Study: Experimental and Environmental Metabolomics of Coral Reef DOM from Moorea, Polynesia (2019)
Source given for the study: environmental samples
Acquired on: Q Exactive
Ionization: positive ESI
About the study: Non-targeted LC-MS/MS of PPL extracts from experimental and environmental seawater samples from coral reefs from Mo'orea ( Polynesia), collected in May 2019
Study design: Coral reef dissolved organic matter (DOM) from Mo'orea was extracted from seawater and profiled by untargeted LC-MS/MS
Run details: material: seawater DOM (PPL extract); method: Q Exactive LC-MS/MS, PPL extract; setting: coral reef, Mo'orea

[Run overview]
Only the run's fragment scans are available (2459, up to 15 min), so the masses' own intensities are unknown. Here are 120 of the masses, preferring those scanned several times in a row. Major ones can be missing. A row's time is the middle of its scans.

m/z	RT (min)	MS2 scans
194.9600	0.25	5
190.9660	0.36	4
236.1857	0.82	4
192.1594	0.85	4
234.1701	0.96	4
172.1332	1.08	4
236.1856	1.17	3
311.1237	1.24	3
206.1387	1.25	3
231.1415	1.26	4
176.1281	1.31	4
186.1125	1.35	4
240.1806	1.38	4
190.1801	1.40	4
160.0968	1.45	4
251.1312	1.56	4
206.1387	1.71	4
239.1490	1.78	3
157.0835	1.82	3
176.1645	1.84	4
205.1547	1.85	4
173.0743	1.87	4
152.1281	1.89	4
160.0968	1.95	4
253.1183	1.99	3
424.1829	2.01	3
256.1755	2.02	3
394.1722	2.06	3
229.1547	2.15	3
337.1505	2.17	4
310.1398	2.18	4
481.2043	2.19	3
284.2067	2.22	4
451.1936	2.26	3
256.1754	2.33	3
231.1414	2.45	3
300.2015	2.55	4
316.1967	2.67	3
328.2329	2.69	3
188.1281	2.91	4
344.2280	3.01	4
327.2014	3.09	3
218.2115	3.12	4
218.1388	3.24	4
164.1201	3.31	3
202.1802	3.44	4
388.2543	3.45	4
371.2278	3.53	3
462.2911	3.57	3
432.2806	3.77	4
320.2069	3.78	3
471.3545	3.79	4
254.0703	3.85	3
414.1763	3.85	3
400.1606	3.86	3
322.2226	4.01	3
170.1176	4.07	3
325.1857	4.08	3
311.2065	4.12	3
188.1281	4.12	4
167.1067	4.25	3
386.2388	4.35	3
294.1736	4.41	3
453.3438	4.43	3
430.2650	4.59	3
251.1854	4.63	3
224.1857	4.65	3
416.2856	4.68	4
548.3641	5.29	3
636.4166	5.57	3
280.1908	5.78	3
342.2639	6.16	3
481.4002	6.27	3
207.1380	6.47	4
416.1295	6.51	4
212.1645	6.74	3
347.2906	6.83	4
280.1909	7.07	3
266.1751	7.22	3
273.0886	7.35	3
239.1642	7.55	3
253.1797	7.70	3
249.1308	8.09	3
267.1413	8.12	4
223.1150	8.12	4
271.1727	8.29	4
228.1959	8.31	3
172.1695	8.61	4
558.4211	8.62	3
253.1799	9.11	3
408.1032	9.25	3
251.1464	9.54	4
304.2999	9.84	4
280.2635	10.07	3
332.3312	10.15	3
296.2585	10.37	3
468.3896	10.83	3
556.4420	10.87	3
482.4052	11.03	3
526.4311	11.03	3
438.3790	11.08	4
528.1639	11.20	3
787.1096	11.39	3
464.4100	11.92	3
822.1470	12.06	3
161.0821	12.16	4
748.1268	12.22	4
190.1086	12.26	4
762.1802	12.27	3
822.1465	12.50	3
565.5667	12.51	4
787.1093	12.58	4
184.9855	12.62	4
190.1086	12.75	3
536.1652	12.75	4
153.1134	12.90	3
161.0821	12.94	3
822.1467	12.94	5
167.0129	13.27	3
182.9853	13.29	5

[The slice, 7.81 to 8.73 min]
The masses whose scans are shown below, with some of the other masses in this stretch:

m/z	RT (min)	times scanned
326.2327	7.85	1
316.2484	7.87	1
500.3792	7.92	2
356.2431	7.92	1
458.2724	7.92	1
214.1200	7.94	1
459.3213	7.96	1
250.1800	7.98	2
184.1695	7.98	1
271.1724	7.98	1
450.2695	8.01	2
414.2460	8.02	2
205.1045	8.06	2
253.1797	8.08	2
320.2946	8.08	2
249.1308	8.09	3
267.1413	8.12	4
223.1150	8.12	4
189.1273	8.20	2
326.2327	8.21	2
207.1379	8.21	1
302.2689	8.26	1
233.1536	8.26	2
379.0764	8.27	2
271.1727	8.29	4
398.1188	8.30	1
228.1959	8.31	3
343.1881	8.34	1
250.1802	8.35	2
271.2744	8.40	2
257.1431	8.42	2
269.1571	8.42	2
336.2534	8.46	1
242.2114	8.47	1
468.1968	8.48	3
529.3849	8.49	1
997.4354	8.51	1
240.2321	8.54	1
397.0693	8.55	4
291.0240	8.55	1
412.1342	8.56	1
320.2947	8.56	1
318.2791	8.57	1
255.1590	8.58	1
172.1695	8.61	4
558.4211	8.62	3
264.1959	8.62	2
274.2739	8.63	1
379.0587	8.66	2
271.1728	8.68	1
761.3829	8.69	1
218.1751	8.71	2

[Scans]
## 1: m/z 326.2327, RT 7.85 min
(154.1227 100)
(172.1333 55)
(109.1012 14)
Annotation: Ion formula C18H32NO4+; adduct and structure open. Confidence 1.00.
Peak assignments:
109.1012 = C8H13+
154.1227 = C9H16NO+
172.1333 = C9H18NO2+

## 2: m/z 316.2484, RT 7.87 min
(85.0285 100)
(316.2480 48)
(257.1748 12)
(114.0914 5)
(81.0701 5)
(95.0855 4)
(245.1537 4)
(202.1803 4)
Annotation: Level 3: CAR 10:0 | C17H33NO4 | [M+H]+.
Peak assignments:
81.0701 = C6H9+
85.0285 = C4H5O2+
95.0855 = C7H11+
114.0914 = C6H12NO+
202.1803 = C11H24NO2+
257.1748 = C14H25O4+
316.2480 = C17H34NO4+ (precursor)

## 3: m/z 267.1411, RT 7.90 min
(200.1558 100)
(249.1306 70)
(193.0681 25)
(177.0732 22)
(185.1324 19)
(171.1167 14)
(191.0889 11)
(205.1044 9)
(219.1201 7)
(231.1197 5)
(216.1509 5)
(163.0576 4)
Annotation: Ion formula C15H23O2S+; adduct and structure open. Confidence 0.97.
Peak assignments:
163.0576 = C10H11S+
171.1167 = C13H15+
177.0732 = C11H13S+
185.1324 = C14H17+
191.0889 = C12H15S+
193.0681 = C11H13OS+
200.1558 = C15H20+•
205.1044 = C13H17S+
219.1201 = C14H19S+
231.1197 = C15H19S+
249.1306 = C15H21OS+

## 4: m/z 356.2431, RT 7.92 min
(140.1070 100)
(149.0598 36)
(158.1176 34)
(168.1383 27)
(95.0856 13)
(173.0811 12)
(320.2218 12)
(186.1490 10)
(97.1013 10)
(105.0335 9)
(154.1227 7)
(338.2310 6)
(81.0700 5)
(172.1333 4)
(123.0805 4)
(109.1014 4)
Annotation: Ion C19H34NO5+, likely [M+H]+ of C19H33NO5; structure open. Confidence 0.87.
Peak assignments:
81.0700 = C6H9+
95.0856 = C7H11+
97.1013 = C7H13+
105.0335 = C7H5O+
109.1014 = C8H13+
123.0805 = C8H11O+
140.1070 = C8H14NO+
149.0598 = C9H9O2+
154.1227 = C9H16NO+
158.1176 = C8H16NO2+
168.1383 = C10H18NO+
172.1333 = C9H18NO2+
173.0811 = C8H13O4+
186.1490 = C10H20NO2+
320.2218 = C19H30NO3+

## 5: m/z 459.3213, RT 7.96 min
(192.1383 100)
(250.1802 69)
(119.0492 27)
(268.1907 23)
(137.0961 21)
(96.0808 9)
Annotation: Formula candidates: C27H43N2O4+ 0.80. Top candidate: [M+H]+ of C27H42N2O4. Under C27H43N2O4+: fragment formulas: 268.1907 C15H26NO3+, 250.1802 C15H24NO2+, 192.1383 C12H18NO+, 137.0961 C9H13O+, 119.0492 C8H7O+, 96.0808 C6H10N+.

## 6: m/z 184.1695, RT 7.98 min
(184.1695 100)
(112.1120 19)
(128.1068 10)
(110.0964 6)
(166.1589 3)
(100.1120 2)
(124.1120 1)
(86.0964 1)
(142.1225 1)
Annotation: Ion C11H22NO+, likely [M+H]+ of C11H21NO; structure open. Confidence 0.97.
Peak assignments:
86.0964 = C5H12N+
100.1120 = C6H14N+
110.0964 = C7H12N+
112.1120 = C7H14N+
124.1120 = C8H14N+
128.1068 = C7H14NO+
142.1225 = C8H16NO+
166.1589 = C11H20N+
184.1695 = C11H22NO+ (precursor)

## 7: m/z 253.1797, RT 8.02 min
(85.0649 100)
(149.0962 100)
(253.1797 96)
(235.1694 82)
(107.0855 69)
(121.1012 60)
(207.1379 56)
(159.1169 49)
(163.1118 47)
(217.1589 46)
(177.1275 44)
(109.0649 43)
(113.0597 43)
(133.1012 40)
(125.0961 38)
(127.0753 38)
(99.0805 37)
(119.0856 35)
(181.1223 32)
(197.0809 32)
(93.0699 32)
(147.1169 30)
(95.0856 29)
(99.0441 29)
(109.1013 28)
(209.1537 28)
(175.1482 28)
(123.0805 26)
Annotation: Ion C15H25O3+, likely [M+H]+ of C15H24O3; structure open. Confidence 0.80.
Peak assignments:
85.0649 = C5H9O+
93.0699 = C7H9+
95.0856 = C7H11+
99.0441 = C5H7O2+
99.0805 = C6H11O+
107.0855 = C8H11+
109.0649 = C7H9O+
109.1013 = C8H13+
113.0597 = C6H9O2+
119.0856 = C9H11+
121.1012 = C9H13+
123.0805 = C8H11O+
125.0961 = C8H13O+
127.0753 = C7H11O2+
133.1012 = C10H13+
147.1169 = C11H15+
149.0962 = C10H13O+
159.1169 = C12H15+
163.1118 = C11H15O+
175.1482 = C13H19+
177.1275 = C12H17O+
181.1223 = C11H17O2+
207.1379 = C13H19O2+
209.1537 = C13H21O2+
217.1589 = C15H21O+
235.1694 = C15H23O2+
253.1797 = C15H25O3+ (precursor)

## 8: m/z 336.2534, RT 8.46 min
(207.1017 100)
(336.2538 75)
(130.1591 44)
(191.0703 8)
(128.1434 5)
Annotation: Ion formula probably C20H34NO3+. Confidence 0.85.
Peak assignments:
128.1434 = C8H18N+
130.1591 = C8H20N+
207.1017 = C12H15O3+
336.2538 = C20H34NO3+ (precursor)

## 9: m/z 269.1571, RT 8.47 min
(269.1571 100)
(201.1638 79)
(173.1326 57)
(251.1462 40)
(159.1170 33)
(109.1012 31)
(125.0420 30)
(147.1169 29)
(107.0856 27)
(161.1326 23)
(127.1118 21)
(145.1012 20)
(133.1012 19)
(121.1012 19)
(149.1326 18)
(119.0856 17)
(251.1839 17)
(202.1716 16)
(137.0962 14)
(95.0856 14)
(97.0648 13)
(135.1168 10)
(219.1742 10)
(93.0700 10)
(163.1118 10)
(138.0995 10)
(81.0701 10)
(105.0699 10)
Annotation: Ion formula probably C15H25O2S+. Confidence 0.88.
Peak assignments:
81.0701 = C6H9+
93.0700 = C7H9+
95.0856 = C7H11+
97.0648 = C6H9O+
105.0699 = C8H9+
107.0856 = C8H11+
109.1012 = C8H13+
119.0856 = C9H11+
121.1012 = C9H13+
125.0420 = C7H9S+
127.1118 = C8H15O+
133.1012 = C10H13+
135.1168 = C10H15+
137.0962 = C9H13O+
145.1012 = C11H13+
147.1169 = C11H15+
149.1326 = C11H17+
159.1170 = C12H15+
161.1326 = C12H17+
163.1118 = C11H15O+
173.1326 = C13H17+
201.1638 = C15H21+
202.1716 = C15H22+•
219.1742 = C15H23O+
251.1462 = C15H23OS+
269.1571 = C15H25O2S+ (precursor)

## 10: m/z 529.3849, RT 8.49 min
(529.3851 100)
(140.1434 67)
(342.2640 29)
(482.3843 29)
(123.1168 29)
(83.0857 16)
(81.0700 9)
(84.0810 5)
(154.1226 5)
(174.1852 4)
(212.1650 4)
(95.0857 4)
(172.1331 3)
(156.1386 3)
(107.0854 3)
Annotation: Ion C28H53N2O7+, likely [M+H]+ of C28H52N2O7; structure open. Confidence 0.86.
Peak assignments:
81.0700 = C6H9+
83.0857 = C6H11+
84.0810 = C5H10N+
95.0857 = C7H11+
107.0854 = C8H11+
123.1168 = C9H15+
140.1434 = C9H18N+
154.1226 = C9H16NO+
156.1386 = C9H18NO+
172.1331 = C9H18NO2+
174.1852 = C10H24NO+
212.1650 = C12H22NO2+
342.2640 = C19H36NO4+
529.3851 = C28H53N2O7+ (precursor)

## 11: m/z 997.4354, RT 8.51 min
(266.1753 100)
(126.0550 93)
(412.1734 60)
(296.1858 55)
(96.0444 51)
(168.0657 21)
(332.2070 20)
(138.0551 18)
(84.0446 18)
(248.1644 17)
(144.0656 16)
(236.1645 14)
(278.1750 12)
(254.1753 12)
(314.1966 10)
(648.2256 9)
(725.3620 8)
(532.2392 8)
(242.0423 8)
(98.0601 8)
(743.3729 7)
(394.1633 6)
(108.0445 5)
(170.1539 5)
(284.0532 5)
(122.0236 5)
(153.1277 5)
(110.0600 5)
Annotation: By mass alone: 170.1539 C10H20NO+, 168.0657 C8H10NO3+, 144.0656 C6H10NO3+, 138.0551 C7H8NO2+, 126.0550 C6H8NO2+, 108.0445 C6H6NO+, 98.0601 C5H8NO+, 96.0444 C5H6NO+, 84.0446 C4H6NO+. Often a marker: 84.0446 (glutamate or glutamine fragment); isomers are possible.

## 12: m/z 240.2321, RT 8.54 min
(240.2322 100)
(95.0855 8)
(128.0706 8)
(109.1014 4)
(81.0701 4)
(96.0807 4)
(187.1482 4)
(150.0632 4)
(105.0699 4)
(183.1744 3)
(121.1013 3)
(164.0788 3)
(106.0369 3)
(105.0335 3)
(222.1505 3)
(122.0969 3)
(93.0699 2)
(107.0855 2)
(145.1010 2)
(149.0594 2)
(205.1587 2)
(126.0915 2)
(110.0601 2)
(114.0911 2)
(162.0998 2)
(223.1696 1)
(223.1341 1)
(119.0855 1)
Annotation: Ion formula probably C15H30NO+. Confidence 0.64.
Peak assignments:
81.0701 = C6H9+
93.0699 = C7H9+
95.0855 = C7H11+
96.0807 = C6H10N+
105.0699 = C8H9+
107.0855 = C8H11+
109.1014 = C8H13+
114.0911 = C6H12NO+
119.0855 = C9H11+
121.1013 = C9H13+
122.0969 = C8H12N+
126.0915 = C7H12NO+
183.1744 = C12H23O+
240.2322 = C15H30NO+ (precursor)

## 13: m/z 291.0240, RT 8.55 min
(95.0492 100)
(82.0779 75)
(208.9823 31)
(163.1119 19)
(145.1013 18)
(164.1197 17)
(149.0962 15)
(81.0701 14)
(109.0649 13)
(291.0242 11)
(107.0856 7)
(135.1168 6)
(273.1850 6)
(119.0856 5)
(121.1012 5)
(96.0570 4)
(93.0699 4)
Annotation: Formula candidates: C15H12ClO2S+ 0.81. Top candidate: [M+H]+ of C15H11ClO2S. Under C15H12ClO2S+: fragments: 208.9823 C10H6ClOS+, 109.0649 C7H9O+, 95.0492 C6H7O+, 93.0699 C7H9+.

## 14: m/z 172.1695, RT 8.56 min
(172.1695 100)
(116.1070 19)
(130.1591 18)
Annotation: Ion C10H22NO+, likely [M+H]+ of C10H21NO; structure open. Confidence 0.99.
Peak assignments:
116.1070 = C6H14NO+
130.1591 = C8H20N+
172.1695 = C10H22NO+ (precursor)
Ranked candidates for C10H21NO [M+H]+:
0.39 N,N-Dibutylacetamide, CCCCN(CCCC)C(C)=O
0.61 none of these

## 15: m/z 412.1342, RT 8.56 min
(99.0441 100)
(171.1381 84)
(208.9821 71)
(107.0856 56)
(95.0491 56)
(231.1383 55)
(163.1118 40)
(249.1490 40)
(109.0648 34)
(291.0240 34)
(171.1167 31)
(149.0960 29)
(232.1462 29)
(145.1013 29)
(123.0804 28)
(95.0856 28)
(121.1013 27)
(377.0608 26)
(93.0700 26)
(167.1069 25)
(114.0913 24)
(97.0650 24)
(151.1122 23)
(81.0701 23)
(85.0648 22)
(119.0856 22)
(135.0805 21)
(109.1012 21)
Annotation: By mass alone: 171.1381 C10H19O2+, 171.1167 C13H15+, 167.1069 C10H15O2+, 163.1118 C11H15O+, 151.1122 C10H15O+, 149.0960 C10H13O+, 145.1013 C11H13+, 135.0805 C9H11O+, 123.0804 C8H11O+, 121.1013 C9H13+, 119.0856 C9H11+, 114.0913 C6H12NO+, 109.1012 C8H13+, 109.0648 C7H9O+, 107.0856 C8H11+, 99.0441 C5H7O2+, 97.0650 C6H9O+, 95.0856 C7H11+, 95.0491 C6H7O+, 93.0700 C7H9+, 85.0648 C5H9O+, 81.0701 C6H9+. Formula candidates: C13H28NNaO10P+ 0.10.

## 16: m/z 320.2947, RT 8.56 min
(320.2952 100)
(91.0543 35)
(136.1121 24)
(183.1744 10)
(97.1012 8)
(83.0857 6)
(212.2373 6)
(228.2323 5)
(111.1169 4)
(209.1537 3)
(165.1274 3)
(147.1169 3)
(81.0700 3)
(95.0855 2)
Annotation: Ion C21H38NO+, likely [M]+ of C21H38NO; structure open. Confidence 0.78.
Peak assignments:
81.0700 = C6H9+
83.0857 = C6H11+
91.0543 = C7H7+
95.0855 = C7H11+
97.1012 = C7H13+
111.1169 = C8H15+
136.1121 = C9H14N+
147.1169 = C11H15+
165.1274 = C11H17O+
183.1744 = C12H23O+
212.2373 = C14H30N+
228.2323 = C14H30NO+
320.2952 = C21H38NO+ (precursor)
Ranked candidates for C21H38NO [M]+:
0.09 benzyl-(2-hydroxydodecyl)-dimethylazanium, CCCCCCCCCCC(O)C[N+](C)(C)Cc1ccccc1
0.06 CCCCCCCCCCCC(O)[N+](C)(C)Cc1ccccc1 (in silico)
0.85 none of these

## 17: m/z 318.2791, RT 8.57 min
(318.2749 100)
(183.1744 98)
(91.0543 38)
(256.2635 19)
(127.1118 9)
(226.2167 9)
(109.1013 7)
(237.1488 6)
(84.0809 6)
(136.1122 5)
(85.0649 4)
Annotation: Formula candidates: C21H36NO+ 0.86. Top candidate: [M+H]+ of C21H35NO. Under C21H36NO+: peaks explained: 226.2167 C14H28NO+, 183.1744 C12H23O+, 136.1122 C9H14N+, 127.1118 C8H15O+, 109.1013 C8H13+, 91.0543 C7H7+, 85.0649 C5H9O+, 84.0809 C5H10N+.

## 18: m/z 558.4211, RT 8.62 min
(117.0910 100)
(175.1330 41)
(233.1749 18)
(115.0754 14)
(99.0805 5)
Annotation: [M+NH4]+ of C27H56O10; best candidate, uncertain: PPG (9), CC(O)COC(C)COC(C)COC(C)COC(C)COC(C)COC(C)COC(C)COC(C)CO. Confidence 0.67. Class: Organooxygen compounds.
Peak assignments:
99.0805 = C6H11O+
115.0754 = C6H11O2+
117.0910 = C6H13O2+
175.1330 = C9H19O3+
233.1749 = C12H25O4+
Ranked candidates for C27H56O10 [M+NH4]+:
0.67 PPG (9), CC(O)COC(C)COC(C)COC(C)COC(C)COC(C)COC(C)COC(C)COC(C)CO
0.33 none of these

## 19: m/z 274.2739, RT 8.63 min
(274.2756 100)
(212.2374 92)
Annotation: [M+H]+ of C16H35NO2; a weak lead is 2-[2-(dodecylamino)ethoxy]ethanol, CCCCCCCCCCCCNCCOCCO or something close to it. Confidence 0.61.
Peak assignments:
212.2374 = C14H30N+
274.2756 = C16H36NO2+ (precursor)

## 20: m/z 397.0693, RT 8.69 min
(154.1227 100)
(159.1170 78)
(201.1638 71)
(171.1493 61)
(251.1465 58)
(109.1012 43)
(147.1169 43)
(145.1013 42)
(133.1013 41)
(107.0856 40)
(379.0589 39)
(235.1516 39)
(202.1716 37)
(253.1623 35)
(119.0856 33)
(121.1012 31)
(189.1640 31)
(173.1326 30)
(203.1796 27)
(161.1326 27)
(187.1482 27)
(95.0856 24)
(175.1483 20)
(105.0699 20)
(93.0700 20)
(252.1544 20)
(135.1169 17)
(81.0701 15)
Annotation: Neutral losses: H2O to 379.0589. By mass alone: 173.1326 C13H17+, 171.1493 C9H19N2O+, 161.1326 C12H17+, 159.1170 C12H15+, 154.1227 C9H16NO+, 147.1169 C11H15+, 145.1013 C11H13+, 135.1169 C10H15+, 133.1013 C10H13+, 121.1012 C9H13+, 119.0856 C9H11+, 109.1012 C8H13+, 107.0856 C8H11+, 105.0699 C8H9+, 95.0856 C7H11+, 93.0700 C7H9+, 81.0701 C6H9+. Formula candidates: C16H22BrN4OS+ 0.42.

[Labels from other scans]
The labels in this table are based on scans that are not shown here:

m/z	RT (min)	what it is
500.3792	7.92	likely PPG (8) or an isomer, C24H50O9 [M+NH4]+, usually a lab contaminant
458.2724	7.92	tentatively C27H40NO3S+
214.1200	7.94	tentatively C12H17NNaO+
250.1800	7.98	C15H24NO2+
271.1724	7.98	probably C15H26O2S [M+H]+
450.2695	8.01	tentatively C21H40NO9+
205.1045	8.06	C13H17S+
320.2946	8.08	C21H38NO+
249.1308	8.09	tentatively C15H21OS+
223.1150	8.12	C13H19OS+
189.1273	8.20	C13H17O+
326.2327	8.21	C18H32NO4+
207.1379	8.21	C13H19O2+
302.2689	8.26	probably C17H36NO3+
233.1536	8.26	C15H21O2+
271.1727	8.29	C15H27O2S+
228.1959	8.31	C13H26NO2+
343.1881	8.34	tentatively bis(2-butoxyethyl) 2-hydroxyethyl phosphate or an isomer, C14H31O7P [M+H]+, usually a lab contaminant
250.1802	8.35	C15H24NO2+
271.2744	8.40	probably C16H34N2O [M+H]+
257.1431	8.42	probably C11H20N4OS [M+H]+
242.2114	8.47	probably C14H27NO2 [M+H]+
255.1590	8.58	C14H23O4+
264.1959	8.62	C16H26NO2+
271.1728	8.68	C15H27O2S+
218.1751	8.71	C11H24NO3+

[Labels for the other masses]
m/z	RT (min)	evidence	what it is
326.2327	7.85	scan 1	C18H32NO4+
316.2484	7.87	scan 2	CAR 10:0, C17H33NO4 [M+H]+
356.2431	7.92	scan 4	probably C19H33NO5 [M+H]+
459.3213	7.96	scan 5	unknown
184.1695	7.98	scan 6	probably C11H21NO [M+H]+
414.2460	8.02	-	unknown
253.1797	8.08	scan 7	probably C15H24O3 [M+H]+
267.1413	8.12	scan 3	C15H23O2S+
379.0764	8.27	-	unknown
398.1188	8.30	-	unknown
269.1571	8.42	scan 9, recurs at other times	tentatively C15H25O2S+ (perhaps background, or a peak's tail)
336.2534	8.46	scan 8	tentatively C20H34NO3+
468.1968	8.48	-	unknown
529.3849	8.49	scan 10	probably C28H52N2O7 [M+H]+
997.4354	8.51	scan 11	unknown
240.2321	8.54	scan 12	tentatively C15H30NO+
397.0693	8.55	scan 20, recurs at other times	unknown (perhaps background, or a peak's tail)
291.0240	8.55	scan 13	unknown
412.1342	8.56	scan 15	unknown
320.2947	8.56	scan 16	probably C21H38NO [M]+
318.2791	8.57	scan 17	unknown
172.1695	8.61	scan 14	probably C10H21NO [M+H]+
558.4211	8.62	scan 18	tentatively PPG (9), C27H56O10 [M+NH4]+, usually a lab contaminant
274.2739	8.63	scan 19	tentatively 2-[2-(dodecylamino)ethoxy]ethanol or an isomer, C16H35NO2 [M+H]+
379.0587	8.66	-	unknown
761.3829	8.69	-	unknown